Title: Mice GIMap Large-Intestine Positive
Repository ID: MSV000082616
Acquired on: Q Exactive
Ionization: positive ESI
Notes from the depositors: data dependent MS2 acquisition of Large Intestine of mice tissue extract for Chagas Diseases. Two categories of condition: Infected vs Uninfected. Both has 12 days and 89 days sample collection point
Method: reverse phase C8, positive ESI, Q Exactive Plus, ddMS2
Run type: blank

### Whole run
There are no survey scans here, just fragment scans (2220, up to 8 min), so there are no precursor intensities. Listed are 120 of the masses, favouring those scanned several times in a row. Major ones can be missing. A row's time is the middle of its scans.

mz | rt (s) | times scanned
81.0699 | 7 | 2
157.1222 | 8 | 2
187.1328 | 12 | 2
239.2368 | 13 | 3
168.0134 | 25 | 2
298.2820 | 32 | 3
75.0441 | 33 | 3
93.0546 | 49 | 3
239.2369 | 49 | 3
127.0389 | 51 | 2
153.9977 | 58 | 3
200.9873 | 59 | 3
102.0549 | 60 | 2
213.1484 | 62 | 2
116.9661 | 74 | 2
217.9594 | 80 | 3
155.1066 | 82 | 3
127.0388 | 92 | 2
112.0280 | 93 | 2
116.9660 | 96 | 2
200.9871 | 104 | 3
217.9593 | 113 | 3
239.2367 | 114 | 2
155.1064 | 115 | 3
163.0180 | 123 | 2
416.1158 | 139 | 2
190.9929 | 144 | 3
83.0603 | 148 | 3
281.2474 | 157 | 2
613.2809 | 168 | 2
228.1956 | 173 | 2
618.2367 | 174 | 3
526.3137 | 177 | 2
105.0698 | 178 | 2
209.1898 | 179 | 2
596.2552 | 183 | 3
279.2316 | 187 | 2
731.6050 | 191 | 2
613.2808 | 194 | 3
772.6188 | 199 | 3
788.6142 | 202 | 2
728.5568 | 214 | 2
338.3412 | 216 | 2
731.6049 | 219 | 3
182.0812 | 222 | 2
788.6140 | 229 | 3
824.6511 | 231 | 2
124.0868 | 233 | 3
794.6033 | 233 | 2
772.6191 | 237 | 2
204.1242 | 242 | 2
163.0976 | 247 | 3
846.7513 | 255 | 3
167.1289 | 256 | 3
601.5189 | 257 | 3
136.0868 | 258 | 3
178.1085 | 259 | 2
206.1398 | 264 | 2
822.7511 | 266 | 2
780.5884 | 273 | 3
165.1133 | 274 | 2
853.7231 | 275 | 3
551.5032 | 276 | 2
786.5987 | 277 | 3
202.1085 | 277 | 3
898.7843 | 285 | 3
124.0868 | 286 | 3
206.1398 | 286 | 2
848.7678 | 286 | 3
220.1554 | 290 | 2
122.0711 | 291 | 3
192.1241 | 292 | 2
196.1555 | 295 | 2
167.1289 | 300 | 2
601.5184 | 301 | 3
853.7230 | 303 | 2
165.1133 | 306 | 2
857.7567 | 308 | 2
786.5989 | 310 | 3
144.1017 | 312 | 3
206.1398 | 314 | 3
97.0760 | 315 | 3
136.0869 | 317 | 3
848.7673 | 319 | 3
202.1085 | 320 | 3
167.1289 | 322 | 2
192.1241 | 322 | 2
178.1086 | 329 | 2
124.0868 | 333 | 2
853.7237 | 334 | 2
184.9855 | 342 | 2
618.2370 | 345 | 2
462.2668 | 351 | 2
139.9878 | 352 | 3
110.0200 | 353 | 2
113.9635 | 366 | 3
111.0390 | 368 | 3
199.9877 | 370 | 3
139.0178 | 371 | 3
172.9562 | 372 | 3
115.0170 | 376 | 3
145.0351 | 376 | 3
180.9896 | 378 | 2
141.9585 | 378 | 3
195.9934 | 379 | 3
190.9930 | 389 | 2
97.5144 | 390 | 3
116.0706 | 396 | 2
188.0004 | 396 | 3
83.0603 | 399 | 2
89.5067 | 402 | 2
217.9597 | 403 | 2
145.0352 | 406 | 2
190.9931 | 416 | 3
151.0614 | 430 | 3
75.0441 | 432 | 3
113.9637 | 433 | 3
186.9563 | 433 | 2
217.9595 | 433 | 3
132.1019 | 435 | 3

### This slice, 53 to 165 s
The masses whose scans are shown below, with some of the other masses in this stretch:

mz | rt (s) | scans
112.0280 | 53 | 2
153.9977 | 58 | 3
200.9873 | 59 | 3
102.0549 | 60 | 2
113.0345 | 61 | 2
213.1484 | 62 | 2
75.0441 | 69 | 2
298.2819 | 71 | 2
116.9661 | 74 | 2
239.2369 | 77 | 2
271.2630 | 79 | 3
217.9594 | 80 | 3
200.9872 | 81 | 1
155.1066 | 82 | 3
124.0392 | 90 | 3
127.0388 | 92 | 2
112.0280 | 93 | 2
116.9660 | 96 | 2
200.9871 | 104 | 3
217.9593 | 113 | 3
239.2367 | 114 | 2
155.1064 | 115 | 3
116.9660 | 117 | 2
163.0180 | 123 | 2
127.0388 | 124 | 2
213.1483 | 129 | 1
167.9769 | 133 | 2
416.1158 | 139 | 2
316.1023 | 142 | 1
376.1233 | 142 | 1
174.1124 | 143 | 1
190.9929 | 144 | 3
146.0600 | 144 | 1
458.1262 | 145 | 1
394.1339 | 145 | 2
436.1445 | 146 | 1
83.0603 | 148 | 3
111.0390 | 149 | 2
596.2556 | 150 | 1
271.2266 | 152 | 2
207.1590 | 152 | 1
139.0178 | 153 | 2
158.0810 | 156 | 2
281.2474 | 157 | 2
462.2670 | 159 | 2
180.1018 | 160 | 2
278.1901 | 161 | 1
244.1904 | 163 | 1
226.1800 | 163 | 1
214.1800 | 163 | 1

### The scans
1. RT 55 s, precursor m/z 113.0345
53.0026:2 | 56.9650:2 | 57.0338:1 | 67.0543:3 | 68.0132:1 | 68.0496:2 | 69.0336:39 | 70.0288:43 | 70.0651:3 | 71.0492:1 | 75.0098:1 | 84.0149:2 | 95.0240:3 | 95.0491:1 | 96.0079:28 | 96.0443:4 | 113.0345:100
Composition C4H5N2O2+; not identified further. Confidence 1.00. Class: Diazines.
Peak assignments:
- m/z 53.0026 C3HO+ (loss of CH4N2O)
- m/z 70.0288 C3H4NO+ (loss of HNCO)
- m/z 95.0240 C4H3N2O+ (loss of H2O)
- m/z 96.0079 C4H2NO2+ (loss of NH3)
- m/z 113.0345 precursor

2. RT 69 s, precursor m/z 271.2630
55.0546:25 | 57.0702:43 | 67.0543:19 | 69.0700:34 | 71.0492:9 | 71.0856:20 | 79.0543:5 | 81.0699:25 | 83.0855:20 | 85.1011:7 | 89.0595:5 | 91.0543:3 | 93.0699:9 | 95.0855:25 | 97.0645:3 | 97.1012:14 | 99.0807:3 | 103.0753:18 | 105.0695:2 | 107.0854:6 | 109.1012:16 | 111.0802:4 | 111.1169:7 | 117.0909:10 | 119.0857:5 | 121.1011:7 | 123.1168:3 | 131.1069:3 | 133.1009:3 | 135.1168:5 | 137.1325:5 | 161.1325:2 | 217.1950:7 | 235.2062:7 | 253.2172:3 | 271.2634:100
Likely formula C17H34O2 ([M+H]+, ion C17H35O2+). Confidence 0.97. Class: Fatty Acyls.
Peak assignments:
- m/z 55.0546 C4H7+
- m/z 57.0702 C4H9+
- m/z 67.0543 C5H7+
- m/z 69.0700 C5H9+
- m/z 71.0492 C4H7O+
- m/z 71.0856 C5H11+
- m/z 79.0543 C6H7+
- m/z 81.0699 C6H9+
- m/z 83.0855 C6H11+ (loss of C11H24O2)
- m/z 85.1011 C6H13+ (loss of C11H22O2)
- m/z 93.0699 C7H9+
- m/z 95.0855 C7H11+
- m/z 97.0645 C6H9O+
- m/z 97.1012 C7H13+ (loss of C10H22O2)
- m/z 99.0807 C6H11O+ (loss of C11H24O)
- m/z 103.0753 C5H11O2+ (loss of C12H24)
- m/z 107.0854 C8H11+
- m/z 109.1012 C8H13+
- m/z 111.0802 C7H11O+
- m/z 111.1169 C8H15+ (loss of C9H20O2)
- m/z 117.0909 C6H13O2+ (loss of C11H22)
- m/z 121.1011 C9H13+
- m/z 123.1168 C9H15+
- m/z 131.1069 C7H15O2+ (loss of C10H20)
- m/z 135.1168 C10H15+
- m/z 137.1325 C10H17+
- m/z 271.2634 precursor

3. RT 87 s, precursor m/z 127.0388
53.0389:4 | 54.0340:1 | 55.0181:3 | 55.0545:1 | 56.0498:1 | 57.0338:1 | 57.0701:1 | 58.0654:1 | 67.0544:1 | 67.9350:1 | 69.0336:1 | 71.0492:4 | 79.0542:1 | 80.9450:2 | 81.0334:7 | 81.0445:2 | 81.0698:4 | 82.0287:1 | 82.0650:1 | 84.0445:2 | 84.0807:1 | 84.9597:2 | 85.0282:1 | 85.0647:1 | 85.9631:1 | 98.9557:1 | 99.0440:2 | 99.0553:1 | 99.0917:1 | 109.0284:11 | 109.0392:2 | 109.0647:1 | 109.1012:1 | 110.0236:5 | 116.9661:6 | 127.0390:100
Composition C6H7O3+; not identified further. Confidence 1.00.
Peak assignments:
- m/z 53.0389 C4H5+ (loss of C2H2O3)
- m/z 55.0181 C3H3O+ (loss of C3H4O2)
- m/z 55.0545 C4H7+ (loss of C2O3)
- m/z 57.0338 C3H5O+ (loss of C3H2O2)
- m/z 69.0336 C4H5O+ (loss of C2H2O2)
- m/z 71.0492 C4H7O+ (loss of C2O2)
- m/z 81.0334 C5H5O+ (loss of CH2O2)
- m/z 85.0282 C4H5O2+ (loss of C2H2O)
- m/z 99.0440 C5H7O2+ (loss of CO)
- m/z 109.0284 C6H5O2+ (loss of H2O)
- m/z 127.0390 precursor

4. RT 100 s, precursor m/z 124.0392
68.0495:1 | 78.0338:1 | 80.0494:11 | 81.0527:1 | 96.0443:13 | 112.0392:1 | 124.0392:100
Composition C6H6NO2+; not identified further. Confidence 1.00. Class: Pyridines and derivatives.
Peak assignments:
- m/z 68.0495 C4H6N+ (loss of C2O2)
- m/z 78.0338 C5H4N+ (loss of CH2O2)
- m/z 80.0494 C5H6N+ (loss of CO2)
- m/z 96.0443 C5H6NO+ (loss of CO)
- m/z 124.0392 precursor

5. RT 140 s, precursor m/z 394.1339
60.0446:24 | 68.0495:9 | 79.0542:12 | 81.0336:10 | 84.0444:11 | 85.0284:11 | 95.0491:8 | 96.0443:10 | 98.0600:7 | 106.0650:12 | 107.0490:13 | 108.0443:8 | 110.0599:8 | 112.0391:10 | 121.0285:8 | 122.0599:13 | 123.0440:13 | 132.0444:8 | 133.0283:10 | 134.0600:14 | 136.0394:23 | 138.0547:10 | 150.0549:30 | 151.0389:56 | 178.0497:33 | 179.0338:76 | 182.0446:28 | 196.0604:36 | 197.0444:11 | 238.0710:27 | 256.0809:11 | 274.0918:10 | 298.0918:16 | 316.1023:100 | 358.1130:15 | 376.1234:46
Composition C15H24NO11+; not identified further. Confidence 1.00.
Peak assignments:
- m/z 60.0446 C2H6NO+
- m/z 68.0495 C4H6N+
- m/z 79.0542 C6H7+
- m/z 81.0336 C5H5O+
- m/z 84.0444 C4H6NO+
- m/z 85.0284 C4H5O2+
- m/z 95.0491 C6H7O+
- m/z 96.0443 C5H6NO+
- m/z 98.0600 C5H8NO+
- m/z 106.0650 C7H8N+
- m/z 107.0490 C7H7O+
- m/z 108.0443 C6H6NO+
- m/z 110.0599 C6H8NO+
- m/z 112.0391 C5H6NO2+
- m/z 121.0285 C7H5O2+
- m/z 122.0599 C7H8NO+
- m/z 123.0440 C7H7O2+
- m/z 132.0444 C8H6NO+
- m/z 133.0283 C8H5O2+
- m/z 134.0600 C8H8NO+
- m/z 136.0394 C7H6NO2+
- m/z 138.0547 C7H8NO2+
- m/z 150.0549 C8H8NO2+
- m/z 151.0389 C8H7O3+
- m/z 178.0497 C9H8NO3+
- m/z 179.0338 C9H7O4+
- m/z 182.0446 C8H8NO4+
- m/z 196.0604 C9H10NO4+ (loss of C6H14O7)
- m/z 197.0444 C9H9O5+ (loss of C6H15NO6)
- m/z 256.0809 C11H14NO6+ (loss of C4H10O5)
- m/z 274.0918 C11H16NO7+ (loss of C4H8O4)
- m/z 298.0918 C13H16NO7+
- m/z 316.1023 C13H18NO8+ (loss of C2H6O3)
- m/z 358.1130 C15H20NO9+ (loss of 2 H2O)
- m/z 376.1234 C15H22NO10+ (loss of H2O)

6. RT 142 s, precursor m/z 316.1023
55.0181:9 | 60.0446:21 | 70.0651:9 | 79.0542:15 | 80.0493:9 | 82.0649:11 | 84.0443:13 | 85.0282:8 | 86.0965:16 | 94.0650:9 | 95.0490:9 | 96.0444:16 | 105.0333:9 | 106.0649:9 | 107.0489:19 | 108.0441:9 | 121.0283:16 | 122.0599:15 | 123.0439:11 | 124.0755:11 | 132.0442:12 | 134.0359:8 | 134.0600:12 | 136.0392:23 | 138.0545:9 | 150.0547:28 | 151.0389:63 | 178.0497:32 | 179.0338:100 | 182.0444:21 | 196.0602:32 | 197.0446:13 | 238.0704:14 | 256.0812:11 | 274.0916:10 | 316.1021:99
Composition C13H18NO8+; not identified further. Confidence 1.00.
Peak assignments:
- m/z 55.0181 C3H3O+
- m/z 60.0446 C2H6NO+
- m/z 70.0651 C4H8N+
- m/z 79.0542 C6H7+
- m/z 80.0493 C5H6N+
- m/z 82.0649 C5H8N+
- m/z 84.0443 C4H6NO+
- m/z 85.0282 C4H5O2+
- m/z 86.0965 C5H12N+
- m/z 94.0650 C6H8N+
- m/z 95.0490 C6H7O+
- m/z 96.0444 C5H6NO+
- m/z 105.0333 C7H5O+
- m/z 106.0649 C7H8N+
- m/z 107.0489 C7H7O+
- m/z 108.0441 C6H6NO+
- m/z 121.0283 C7H5O2+ (loss of C6H13NO6)
- m/z 122.0599 C7H8NO+ (loss of C6H10O7)
- m/z 123.0439 C7H7O2+ (loss of C6H11NO6)
- m/z 124.0755 C7H10NO+ (loss of C6H8O7)
- m/z 132.0442 C8H6NO+ (loss of C5H12O7)
- m/z 134.0600 C8H8NO+ (loss of C5H10O7)
- m/z 136.0392 C7H6NO2+ (loss of C6H12O6)
- m/z 138.0545 C7H8NO2+ (loss of C6H10O6)
- m/z 150.0547 C8H8NO2+ (loss of C5H10O6)
- m/z 151.0389 C8H7O3+ (loss of C5H11NO5)
- m/z 178.0497 C9H8NO3+ (loss of C4H10O5)
- m/z 179.0338 C9H7O4+ (loss of C4H11NO4)
- m/z 182.0444 C8H8NO4+ (loss of C5H10O4)
- m/z 196.0602 C9H10NO4+ (loss of C4H8O4)
- m/z 197.0446 C9H9O5+ (loss of C4H9NO3)
- m/z 238.0704 C11H12NO5+ (loss of C2H6O3)
- m/z 256.0812 C11H14NO6+ (loss of C2H4O2)
- m/z 274.0916 C11H16NO7+ (loss of C2H2O)
- m/z 316.1021 precursor

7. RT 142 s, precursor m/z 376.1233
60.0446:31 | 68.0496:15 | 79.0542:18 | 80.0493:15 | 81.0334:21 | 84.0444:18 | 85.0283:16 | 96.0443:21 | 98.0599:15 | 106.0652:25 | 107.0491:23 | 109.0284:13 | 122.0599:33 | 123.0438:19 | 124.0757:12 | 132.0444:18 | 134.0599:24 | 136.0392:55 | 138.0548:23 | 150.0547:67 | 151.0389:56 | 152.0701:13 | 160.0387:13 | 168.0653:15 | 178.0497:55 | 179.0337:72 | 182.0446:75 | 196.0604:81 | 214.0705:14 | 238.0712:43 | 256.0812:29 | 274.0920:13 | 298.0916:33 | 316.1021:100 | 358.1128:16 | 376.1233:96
Composition C15H22NO10+; not identified further. Confidence 1.00.
Peak assignments:
- m/z 60.0446 C2H6NO+
- m/z 68.0496 C4H6N+
- m/z 79.0542 C6H7+
- m/z 80.0493 C5H6N+
- m/z 81.0334 C5H5O+
- m/z 84.0444 C4H6NO+
- m/z 85.0283 C4H5O2+
- m/z 96.0443 C5H6NO+
- m/z 98.0599 C5H8NO+
- m/z 106.0652 C7H8N+
- m/z 107.0491 C7H7O+
- m/z 109.0284 C6H5O2+
- m/z 122.0599 C7H8NO+
- m/z 123.0438 C7H7O2+
- m/z 124.0757 C7H10NO+
- m/z 132.0444 C8H6NO+
- m/z 134.0599 C8H8NO+
- m/z 136.0392 C7H6NO2+
- m/z 138.0548 C7H8NO2+
- m/z 150.0547 C8H8NO2+
- m/z 151.0389 C8H7O3+
- m/z 152.0701 C8H10NO2+
- m/z 160.0387 C9H6NO2+
- m/z 168.0653 C8H10NO3+
- m/z 178.0497 C9H8NO3+ (loss of C6H14O7)
- m/z 179.0337 C9H7O4+ (loss of C6H15NO6)
- m/z 182.0446 C8H8NO4+ (loss of C7H14O6)
- m/z 196.0604 C9H10NO4+ (loss of C6H12O6)
- m/z 214.0705 C9H12NO5+ (loss of C6H10O5)
- m/z 238.0712 C11H12NO5+ (loss of C4H10O5)
- m/z 256.0812 C11H14NO6+ (loss of C4H8O4)
- m/z 274.0920 C11H16NO7+ (loss of C4H6O3)
- m/z 298.0916 C13H16NO7+ (loss of C2H6O3)
- m/z 316.1021 C13H18NO8+ (loss of C2H4O2)
- m/z 358.1128 C15H20NO9+ (loss of H2O)
- m/z 376.1233 precursor

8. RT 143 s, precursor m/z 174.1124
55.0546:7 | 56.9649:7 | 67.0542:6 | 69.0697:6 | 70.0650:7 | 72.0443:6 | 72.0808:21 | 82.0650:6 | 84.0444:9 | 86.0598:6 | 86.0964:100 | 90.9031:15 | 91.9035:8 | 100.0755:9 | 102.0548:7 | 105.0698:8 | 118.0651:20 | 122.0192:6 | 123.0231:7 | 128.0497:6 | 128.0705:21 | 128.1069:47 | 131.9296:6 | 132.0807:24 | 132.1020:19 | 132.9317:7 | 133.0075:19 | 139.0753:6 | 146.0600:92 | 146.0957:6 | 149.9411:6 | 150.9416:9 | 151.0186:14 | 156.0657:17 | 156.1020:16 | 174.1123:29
Likely formula C8H15NO3 ([M+H]+, ion C8H16NO3+). Confidence 0.96. Class: Carboxylic acids and derivatives.
Possible structures for C8H15NO3 [M+H]+ (probability):
- 44% N-acetyl-l-leucine, CC(=O)NC(CC(C)C)C(=O)O
- 16% N-Acetyl-allo-isoleucine, CCC(C)C(NC(C)=O)C(=O)O
- 5% N-acetyl-d-norleucine, CCCCC(NC(C)=O)C(=O)O
- 35% something else
Peak assignments:
- m/z 55.0546 C4H7+ (loss of C4H9NO3)
- m/z 67.0542 C5H7+ (loss of C3H9NO3)
- m/z 69.0697 C5H9+ (loss of C3H7NO3)
- m/z 70.0650 C4H8N+ (loss of C4H8O3)
- m/z 72.0443 C3H6NO+ (loss of C5H10O2)
- m/z 72.0808 C4H10N+ (loss of C4H6O3)
- m/z 82.0650 C5H8N+ (loss of C3H8O3)
- m/z 84.0444 C4H6NO+ (loss of C4H10O2)
- m/z 86.0598 C4H8NO+ (loss of C4H8O2)
- m/z 86.0964 C5H12N+ (loss of C3H4O3)
- m/z 100.0755 C5H10NO+ (loss of C3H6O2)
- m/z 102.0548 C4H8NO2+ (loss of C4H8O)
- m/z 128.0705 C6H10NO2+ (loss of C2H6O)
- m/z 128.1069 C7H14NO+ (loss of CH2O2)
- m/z 132.1020 C6H14NO2+ (loss of C2H2O)
- m/z 139.0753 C8H11O2+ (loss of H2O + NH3)
- m/z 156.1020 C8H14NO2+ (loss of H2O)
- m/z 174.1123 precursor

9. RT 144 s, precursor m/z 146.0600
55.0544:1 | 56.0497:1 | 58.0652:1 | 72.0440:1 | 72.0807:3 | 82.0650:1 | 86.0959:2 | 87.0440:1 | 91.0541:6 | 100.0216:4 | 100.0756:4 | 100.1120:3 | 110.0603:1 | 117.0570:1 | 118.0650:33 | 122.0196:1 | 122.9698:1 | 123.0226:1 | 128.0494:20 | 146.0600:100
Composition C9H8NO+; not identified further. Confidence 1.00.
Peak assignments:
- m/z 91.0541 C7H7+ (loss of C2HNO)
- m/z 118.0650 C8H8N+ (loss of CO)
- m/z 128.0494 C9H6N+ (loss of H2O)
- m/z 146.0600 precursor

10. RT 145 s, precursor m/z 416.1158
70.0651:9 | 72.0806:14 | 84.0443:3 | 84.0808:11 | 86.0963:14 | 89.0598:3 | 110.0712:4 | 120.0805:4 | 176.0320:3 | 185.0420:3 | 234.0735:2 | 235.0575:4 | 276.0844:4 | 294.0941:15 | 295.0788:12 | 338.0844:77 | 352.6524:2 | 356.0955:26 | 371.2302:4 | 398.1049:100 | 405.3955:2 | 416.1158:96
Likely formula C15H23NO11 ([M+Na]+, ion C15H23NNaO11+). Confidence 0.92.
Possible structures for C15H23NO11 [M+Na]+ (probability):
- 14% CC(=O)NC1C(O)CC(O)(C(=O)O)OC1C(O)C(COC(C)=O)OC(C)=O
- 10% CC(=O)NC1C(O)CC(O)(C(=O)O)OC1C(OC(C)=O)C(O)COC(C)=O
- 76% something else
Peak assignments:
- m/z 70.0651 C4H8N+
- m/z 72.0806 C4H10N+
- m/z 84.0808 C5H10N+
- m/z 86.0963 C5H12N+
- m/z 294.0941 C12H17NNaO6+ (loss of C3H6O5)
- m/z 295.0788 C12H16NaO7+ (loss of C3H7NO4)
- m/z 338.0844 C13H17NNaO8+ (loss of C2H6O3)
- m/z 356.0955 C13H19NNaO9+ (loss of C2H4O2)
- m/z 398.1049 C15H21NNaO10+ (loss of H2O)
- m/z 416.1158 precursor

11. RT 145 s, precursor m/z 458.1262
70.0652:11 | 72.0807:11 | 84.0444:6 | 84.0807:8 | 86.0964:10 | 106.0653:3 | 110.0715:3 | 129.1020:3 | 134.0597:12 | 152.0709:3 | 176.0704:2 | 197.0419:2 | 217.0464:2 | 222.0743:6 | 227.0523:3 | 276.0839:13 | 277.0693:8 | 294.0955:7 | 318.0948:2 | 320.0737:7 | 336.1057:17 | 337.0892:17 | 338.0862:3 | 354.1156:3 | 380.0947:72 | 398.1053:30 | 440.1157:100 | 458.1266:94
Likely formula C17H25NO12 ([M+Na]+, ion C17H25NNaO12+). Confidence 0.97.
Possible structures for C17H25NO12 [M+Na]+ (probability):
- 11% CC(=O)NC1C(OC(C)=O)CC(O)(C(=O)O)OC1C(O)C(COC(C)=O)OC(C)=O
- 7% CC(=O)NC1C(OC(C)=O)CC(O)(C(=O)O)OC1C(OC(C)=O)C(O)COC(C)=O
- 6% CC(=O)NC1C(O)CC(O)(C(=O)O)OC1C(OC(C)=O)C(COC(C)=O)OC(C)=O
- 76% something else
Peak assignments:
- m/z 70.0652 C4H8N+
- m/z 72.0807 C4H10N+
- m/z 84.0444 C4H6NO+
- m/z 84.0807 C5H10N+
- m/z 86.0964 C5H12N+
- m/z 134.0597 C8H8NO+
- m/z 222.0743 C9H13NNaO4+
- m/z 276.0839 C12H15NNaO5+ (loss of C5H10O7)
- m/z 277.0693 C12H14NaO6+ (loss of C5H11NO6)
- m/z 294.0955 C12H17NNaO6+ (loss of C5H8O6)
- m/z 320.0737 C13H15NNaO7+ (loss of C4H10O5)
- m/z 336.1057 C14H19NNaO7+ (loss of C3H6O5)
- m/z 337.0892 C14H18NaO8+ (loss of C3H7NO4)
- m/z 380.0947 C15H19NNaO9+ (loss of C2H6O3)
- m/z 398.1053 C15H21NNaO10+ (loss of C2H4O2)
- m/z 440.1157 C17H23NNaO11+ (loss of H2O)
- m/z 458.1266 precursor

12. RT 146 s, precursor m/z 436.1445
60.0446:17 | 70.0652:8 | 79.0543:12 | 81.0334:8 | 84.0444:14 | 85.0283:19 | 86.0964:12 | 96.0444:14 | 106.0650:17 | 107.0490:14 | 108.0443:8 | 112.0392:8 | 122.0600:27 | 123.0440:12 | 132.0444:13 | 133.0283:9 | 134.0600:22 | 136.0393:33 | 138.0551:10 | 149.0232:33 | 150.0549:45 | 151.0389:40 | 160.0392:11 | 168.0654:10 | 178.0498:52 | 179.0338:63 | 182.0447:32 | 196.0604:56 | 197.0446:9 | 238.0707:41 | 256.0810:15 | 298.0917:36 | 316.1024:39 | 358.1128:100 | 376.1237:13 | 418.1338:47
Comes out with scan 11, and together they fit one molecule, C17H25NO12, as [M+Na]+ there and [M+H]+ here. The ion is then C17H26NO12+.
Peak assignments:
- m/z 60.0446 C2H6NO+
- m/z 70.0652 C4H8N+
- m/z 79.0543 C6H7+
- m/z 81.0334 C5H5O+
- m/z 84.0444 C4H6NO+
- m/z 85.0283 C4H5O2+
- m/z 86.0964 C5H12N+
- m/z 96.0444 C5H6NO+
- m/z 106.0650 C7H8N+
- m/z 107.0490 C7H7O+
- m/z 108.0443 C6H6NO+
- m/z 112.0392 C5H6NO2+
- m/z 122.0600 C7H8NO+
- m/z 123.0440 C7H7O2+
- m/z 132.0444 C8H6NO+
- m/z 133.0283 C8H5O2+
- m/z 134.0600 C8H8NO+
- m/z 136.0393 C7H6NO2+
- m/z 138.0551 C7H8NO2+
- m/z 149.0232 C8H5O3+
- m/z 150.0549 C8H8NO2+
- m/z 151.0389 C8H7O3+
- m/z 160.0392 C9H6NO2+
- m/z 168.0654 C8H10NO3+
- m/z 178.0498 C9H8NO3+
- m/z 179.0338 C9H7O4+
- m/z 182.0447 C8H8NO4+
- m/z 196.0604 C9H10NO4+
- m/z 197.0446 C9H9O5+
- m/z 238.0707 C11H12NO5+ (loss of C6H14O7)
- m/z 256.0810 C11H14NO6+ (loss of C6H12O6)
- m/z 298.0917 C13H16NO7+ (loss of C4H10O5)
- m/z 316.1024 C13H18NO8+ (loss of C4H8O4)
- m/z 358.1128 C15H20NO9+ (loss of C2H6O3)
- m/z 376.1237 C15H22NO10+ (loss of C2H4O2)
- m/z 418.1338 C17H24NO11+ (loss of H2O)

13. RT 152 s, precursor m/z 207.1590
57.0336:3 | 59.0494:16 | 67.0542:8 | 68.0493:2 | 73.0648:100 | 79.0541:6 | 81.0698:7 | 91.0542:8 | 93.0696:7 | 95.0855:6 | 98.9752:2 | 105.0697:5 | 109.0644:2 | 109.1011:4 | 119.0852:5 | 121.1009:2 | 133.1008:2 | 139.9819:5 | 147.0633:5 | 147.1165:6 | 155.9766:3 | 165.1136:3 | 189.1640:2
Likely formula C10H22O4 ([M+H]+, ion C10H23O4+). Confidence 0.96. Class: Organooxygen compounds.
Peak assignments:
- m/z 59.0494 C3H7O+ (loss of C7H16O3)
- m/z 67.0542 C5H7+
- m/z 73.0648 C4H9O+ (loss of C6H14O3)
- m/z 79.0541 C6H7+
- m/z 81.0698 C6H9+
- m/z 91.0542 C7H7+
- m/z 93.0696 C7H9+
- m/z 95.0855 C7H11+
- m/z 105.0697 C8H9+
- m/z 109.1011 C8H13+
- m/z 119.0852 C9H11+

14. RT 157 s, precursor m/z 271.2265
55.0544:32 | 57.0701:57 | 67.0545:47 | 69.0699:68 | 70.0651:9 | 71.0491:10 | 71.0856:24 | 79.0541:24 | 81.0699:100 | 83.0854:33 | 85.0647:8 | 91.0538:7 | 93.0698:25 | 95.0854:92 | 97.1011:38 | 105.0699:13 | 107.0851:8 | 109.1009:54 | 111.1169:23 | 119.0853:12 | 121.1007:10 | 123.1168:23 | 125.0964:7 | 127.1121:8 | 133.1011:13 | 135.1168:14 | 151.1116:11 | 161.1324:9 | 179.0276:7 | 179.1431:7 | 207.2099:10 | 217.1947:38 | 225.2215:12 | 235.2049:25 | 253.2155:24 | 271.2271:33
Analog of 8-hydroxy-8-(3-octyloxiran-2-yl)octanoic acid (CCCCCCCCC1OC1C(O)CCCCCCC(=O)O); mass difference -44.0262, -C2H4O. Ion C16H31O3+, neutral C16H30O3. The link is tentative.
Peak assignments:
- m/z 55.0544 C4H7+
- m/z 57.0701 C4H9+
- m/z 67.0545 C5H7+
- m/z 69.0699 C5H9+
- m/z 71.0856 C5H11+
- m/z 81.0699 C6H9+ (loss of C10H22O3)
- m/z 83.0854 C6H11+ (loss of C10H20O3)
- m/z 93.0698 C7H9+
- m/z 95.0854 C7H11+ (loss of C9H20O3)
- m/z 97.1011 C7H13+ (loss of C9H18O3)
- m/z 105.0699 C8H9+
- m/z 107.0851 C8H11+
- m/z 109.1009 C8H13+ (loss of C8H18O3)
- m/z 111.1169 C8H15+ (loss of C8H16O3)
- m/z 121.1007 C9H13+
- m/z 123.1168 C9H15+ (loss of C7H16O3)
- m/z 125.0964 C8H13O+ (loss of C8H18O2)
- m/z 133.1011 C10H13+
- m/z 135.1168 C10H15+
- m/z 217.1947 C16H25+ (loss of 3 H2O)
- m/z 235.2049 C16H27O+ (loss of 2 H2O)
- m/z 271.2271 precursor

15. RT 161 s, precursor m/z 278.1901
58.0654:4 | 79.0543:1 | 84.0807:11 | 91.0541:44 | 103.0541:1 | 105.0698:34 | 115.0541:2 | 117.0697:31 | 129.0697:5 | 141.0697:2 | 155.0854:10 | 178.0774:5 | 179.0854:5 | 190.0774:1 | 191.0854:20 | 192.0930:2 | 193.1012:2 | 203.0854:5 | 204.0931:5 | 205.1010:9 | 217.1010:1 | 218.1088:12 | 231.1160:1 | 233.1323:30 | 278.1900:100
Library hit: Amitriptyline; C20H23N; [M+H]+; CN(C)CCC=C1c2ccccc2CCc2ccccc21.
Peak assignments:
- m/z 58.0654 C3H8N+ dimethyliminium
- m/z 84.0807 C5H10N+ (loss of C15H14)
- m/z 91.0541 C7H7+ benzyl/tropylium
- m/z 103.0541 C8H7+ (loss of C12H17N)
- m/z 105.0698 C8H9+ (loss of C12H15N)
- m/z 115.0541 C9H7+ (loss of C11H17N)
- m/z 117.0697 C9H9+ (loss of C11H15N)
- m/z 129.0697 C10H9+ (loss of C10H15N)
- m/z 141.0697 C11H9+ (loss of C9H15N)
- m/z 155.0854 C12H11+ (loss of C8H13N)
- m/z 178.0774 C14H10+•
- m/z 179.0854 C14H11+ (loss of C6H13N)
- m/z 191.0854 C15H11+ (loss of C5H13N)
- m/z 193.1012 C15H13+ (loss of C5H11N)
- m/z 204.0931 C16H12+•
- m/z 205.1010 C16H13+ (piece *C=C1c2ccccc2CCc2ccccc21)
- m/z 218.1088 C17H14+•
- m/z 233.1323 C18H17+ (loss of C2H7N)
- m/z 278.1900 precursor

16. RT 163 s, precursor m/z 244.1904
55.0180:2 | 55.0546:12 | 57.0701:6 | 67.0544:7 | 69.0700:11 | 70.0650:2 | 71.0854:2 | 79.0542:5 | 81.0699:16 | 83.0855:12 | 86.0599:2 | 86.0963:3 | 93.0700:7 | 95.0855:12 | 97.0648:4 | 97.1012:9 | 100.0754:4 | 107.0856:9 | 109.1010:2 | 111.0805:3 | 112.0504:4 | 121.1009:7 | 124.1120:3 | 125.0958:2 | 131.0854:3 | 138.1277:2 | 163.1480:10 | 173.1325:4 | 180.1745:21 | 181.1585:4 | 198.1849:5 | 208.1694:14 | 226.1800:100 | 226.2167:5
Likely formula C13H25NO3 ([M+H]+, ion C13H26NO3+). Confidence 0.98. Class: Fatty Acyls.
Possible structures for C13H25NO3 [M+H]+ (probability):
- 21% 13-amino-13-oxotridecanoic acid, NC(=O)CCCCCCCCCCCC(=O)O (in silico)
- 79% something else
Peak assignments:
- m/z 55.0546 C4H7+ (loss of C9H19NO3)
- m/z 57.0701 C4H9+ (loss of C9H17NO3)
- m/z 67.0544 C5H7+ (loss of C8H19NO3)
- m/z 69.0700 C5H9+ (loss of C8H17NO3)
- m/z 79.0542 C6H7+
- m/z 81.0699 C6H9+ (loss of C7H17NO3)
- m/z 83.0855 C6H11+ (loss of C7H15NO3)
- m/z 93.0700 C7H9+
- m/z 95.0855 C7H11+ (loss of C6H15NO3)
- m/z 97.0648 C6H9O+ (loss of C7H17NO2)
- m/z 97.1012 C7H13+ (loss of C6H13NO3)
- m/z 100.0754 C5H10NO+ (loss of C8H16O2)
- m/z 107.0856 C8H11+
- m/z 121.1009 C9H13+
- m/z 163.1480 C12H19+
- m/z 180.1745 C12H22N+ (loss of CH2O2 + H2O)
- m/z 198.1849 C12H24NO+ (loss of CH2O2)
- m/z 208.1694 C13H22NO+ (loss of 2 H2O)
- m/z 226.1800 C13H24NO2+ (loss of H2O)

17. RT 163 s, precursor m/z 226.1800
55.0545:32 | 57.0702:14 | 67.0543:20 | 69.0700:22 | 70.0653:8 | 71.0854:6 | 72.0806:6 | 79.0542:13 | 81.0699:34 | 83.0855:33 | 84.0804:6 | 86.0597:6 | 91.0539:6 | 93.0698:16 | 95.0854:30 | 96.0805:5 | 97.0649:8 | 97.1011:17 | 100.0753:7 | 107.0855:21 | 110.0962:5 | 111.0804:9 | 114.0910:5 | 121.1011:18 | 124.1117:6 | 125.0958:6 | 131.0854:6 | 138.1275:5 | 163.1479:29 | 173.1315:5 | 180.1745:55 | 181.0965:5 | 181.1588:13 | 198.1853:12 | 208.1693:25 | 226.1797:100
Comes out with scan 16, and together they fit one molecule, C13H25NO3, as [M+H]+ there and [M+H-H2O]+ here. That would make the ion C13H24NO2+.
Peak assignments:
- m/z 55.0545 C4H7+ (loss of C9H17NO2)
- m/z 57.0702 C4H9+ (loss of C9H15NO2)
- m/z 67.0543 C5H7+ (loss of C8H17NO2)
- m/z 69.0700 C5H9+ (loss of C8H15NO2)
- m/z 70.0653 C4H8N+ (loss of C9H16O2)
- m/z 71.0854 C5H11+ (loss of C8H13NO2)
- m/z 72.0806 C4H10N+ (loss of C9H14O2)
- m/z 79.0542 C6H7+ (loss of C7H17NO2)
- m/z 81.0699 C6H9+ (loss of C7H15NO2)
- m/z 83.0855 C6H11+ (loss of C7H13NO2)
- m/z 84.0804 C5H10N+ (loss of C8H14O2)
- m/z 93.0698 C7H9+ (loss of C6H15NO2)
- m/z 95.0854 C7H11+ (loss of C6H13NO2)
- m/z 96.0805 C6H10N+ (loss of C7H14O2)
- m/z 97.0649 C6H9O+ (loss of C7H15NO)
- m/z 97.1011 C7H13+ (loss of C6H11NO2)
- m/z 100.0753 C5H10NO+ (loss of C8H14O)
- m/z 107.0855 C8H11+ (loss of C5H13NO2)
- m/z 110.0962 C7H12N+ (loss of C6H12O2)
- m/z 111.0804 C7H11O+ (loss of C6H13NO)
- m/z 114.0910 C6H12NO+ (loss of C7H12O)
- m/z 121.1011 C9H13+ (loss of C4H11NO2)
- m/z 124.1117 C8H14N+ (loss of C5H10O2)
- m/z 125.0958 C8H13O+ (loss of C5H11NO)
- m/z 138.1275 C9H16N+ (loss of C4H8O2)
- m/z 163.1479 C12H19+ (loss of CH5NO2)
- m/z 180.1745 C12H22N+ (loss of CH2O2)
- m/z 181.1588 C12H21O+ (loss of CH3NO)
- m/z 226.1797 precursor

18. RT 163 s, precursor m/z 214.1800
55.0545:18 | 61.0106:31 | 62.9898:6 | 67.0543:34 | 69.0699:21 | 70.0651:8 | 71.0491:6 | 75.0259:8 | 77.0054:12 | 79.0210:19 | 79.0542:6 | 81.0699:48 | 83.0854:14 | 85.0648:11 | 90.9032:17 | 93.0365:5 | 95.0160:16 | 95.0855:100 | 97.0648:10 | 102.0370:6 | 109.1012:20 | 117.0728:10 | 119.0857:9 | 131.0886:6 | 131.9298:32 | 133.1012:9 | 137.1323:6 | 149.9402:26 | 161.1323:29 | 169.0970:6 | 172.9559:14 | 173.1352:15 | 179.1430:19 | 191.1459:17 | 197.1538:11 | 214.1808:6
Composition C12H24NO2+; not identified further. Confidence 0.99.
Peak assignments:
- m/z 55.0545 C4H7+ (loss of C8H17NO2)
- m/z 67.0543 C5H7+ (loss of C7H17NO2)
- m/z 69.0699 C5H9+ (loss of C7H15NO2)
- m/z 70.0651 C4H8N+ (loss of C8H16O2)
- m/z 71.0491 C4H7O+ (loss of C8H17NO)
- m/z 79.0542 C6H7+
- m/z 81.0699 C6H9+ (loss of C6H15NO2)
- m/z 83.0854 C6H11+ (loss of C6H13NO2)
- m/z 85.0648 C5H9O+ (loss of C7H15NO)
- m/z 95.0855 C7H11+ (loss of C5H13NO2)
- m/z 97.0648 C6H9O+ (loss of C6H15NO)
- m/z 109.1012 C8H13+ (loss of C4H11NO2)
- m/z 119.0857 C9H11+
- m/z 133.1012 C10H13+
- m/z 137.1323 C10H17+ (loss of C2H7NO2)
- m/z 161.1323 C12H17+ (loss of 2 H2O + NH3)
- m/z 179.1430 C12H19O+ (loss of H2O + NH3)
- m/z 197.1538 C12H21O2+ (loss of NH3)
- m/z 214.1808 precursor

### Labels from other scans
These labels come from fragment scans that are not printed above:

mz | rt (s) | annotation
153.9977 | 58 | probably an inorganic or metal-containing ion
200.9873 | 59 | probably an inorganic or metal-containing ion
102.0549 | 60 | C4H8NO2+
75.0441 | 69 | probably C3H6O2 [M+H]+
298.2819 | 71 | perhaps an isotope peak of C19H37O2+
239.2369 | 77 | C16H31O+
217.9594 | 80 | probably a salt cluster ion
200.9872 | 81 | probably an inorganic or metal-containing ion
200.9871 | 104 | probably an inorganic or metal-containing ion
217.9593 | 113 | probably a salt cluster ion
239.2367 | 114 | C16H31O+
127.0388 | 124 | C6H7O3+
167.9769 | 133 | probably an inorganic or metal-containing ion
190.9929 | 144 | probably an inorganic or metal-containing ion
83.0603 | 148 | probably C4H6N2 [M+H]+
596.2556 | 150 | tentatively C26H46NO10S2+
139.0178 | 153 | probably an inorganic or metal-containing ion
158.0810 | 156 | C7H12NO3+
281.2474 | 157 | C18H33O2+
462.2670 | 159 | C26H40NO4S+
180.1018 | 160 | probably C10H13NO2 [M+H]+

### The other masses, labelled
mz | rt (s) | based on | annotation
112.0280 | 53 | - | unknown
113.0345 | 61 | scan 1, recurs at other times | C4H5N2O2+ (perhaps background, or a peak's tail)
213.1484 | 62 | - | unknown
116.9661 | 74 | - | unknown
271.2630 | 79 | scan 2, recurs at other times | probably C17H34O2 [M+H]+ (perhaps background, or a peak's tail)
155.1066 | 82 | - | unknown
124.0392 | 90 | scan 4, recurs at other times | C6H6NO2+ (perhaps background, or a peak's tail)
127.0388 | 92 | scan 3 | C6H7O3+
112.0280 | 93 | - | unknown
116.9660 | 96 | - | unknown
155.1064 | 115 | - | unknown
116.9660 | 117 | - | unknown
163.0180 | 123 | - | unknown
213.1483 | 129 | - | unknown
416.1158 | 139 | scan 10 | probably C15H23NO11 [M+Na]+
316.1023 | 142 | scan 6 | C13H18NO8+
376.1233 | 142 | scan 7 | C15H22NO10+
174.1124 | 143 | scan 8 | probably C8H15NO3 [M+H]+
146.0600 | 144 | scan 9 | C9H8NO+
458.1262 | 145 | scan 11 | probably C17H25NO12 [M+Na]+
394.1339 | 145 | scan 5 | C15H24NO11+
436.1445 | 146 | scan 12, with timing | probably [M+H]+ of the molecule that gives 458.1262 (C17H25NO12)
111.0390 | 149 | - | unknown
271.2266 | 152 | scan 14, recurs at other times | C16H31O3+ (perhaps background, or a peak's tail)
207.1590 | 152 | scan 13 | probably C10H22O4 [M+H]+
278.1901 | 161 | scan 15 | putatively Amitriptyline, C20H23N [M+H]+
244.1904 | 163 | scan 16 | probably C13H25NO3 [M+H]+
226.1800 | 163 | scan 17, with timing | probably [M+H-H2O]+ of the molecule that gives 244.1904 (C13H25NO3)
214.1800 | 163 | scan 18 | C12H24NO2+

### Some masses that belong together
- At 145 s, 2 masses probably come from one molecule, C17H25NO12: 458.1262 [M+Na]+ and 436.1445 [M+H]+.
- At 163 s, 2 masses probably come from one molecule, C13H25NO3: 244.1904 [M+H]+ and 226.1800 [M+H-H2O]+.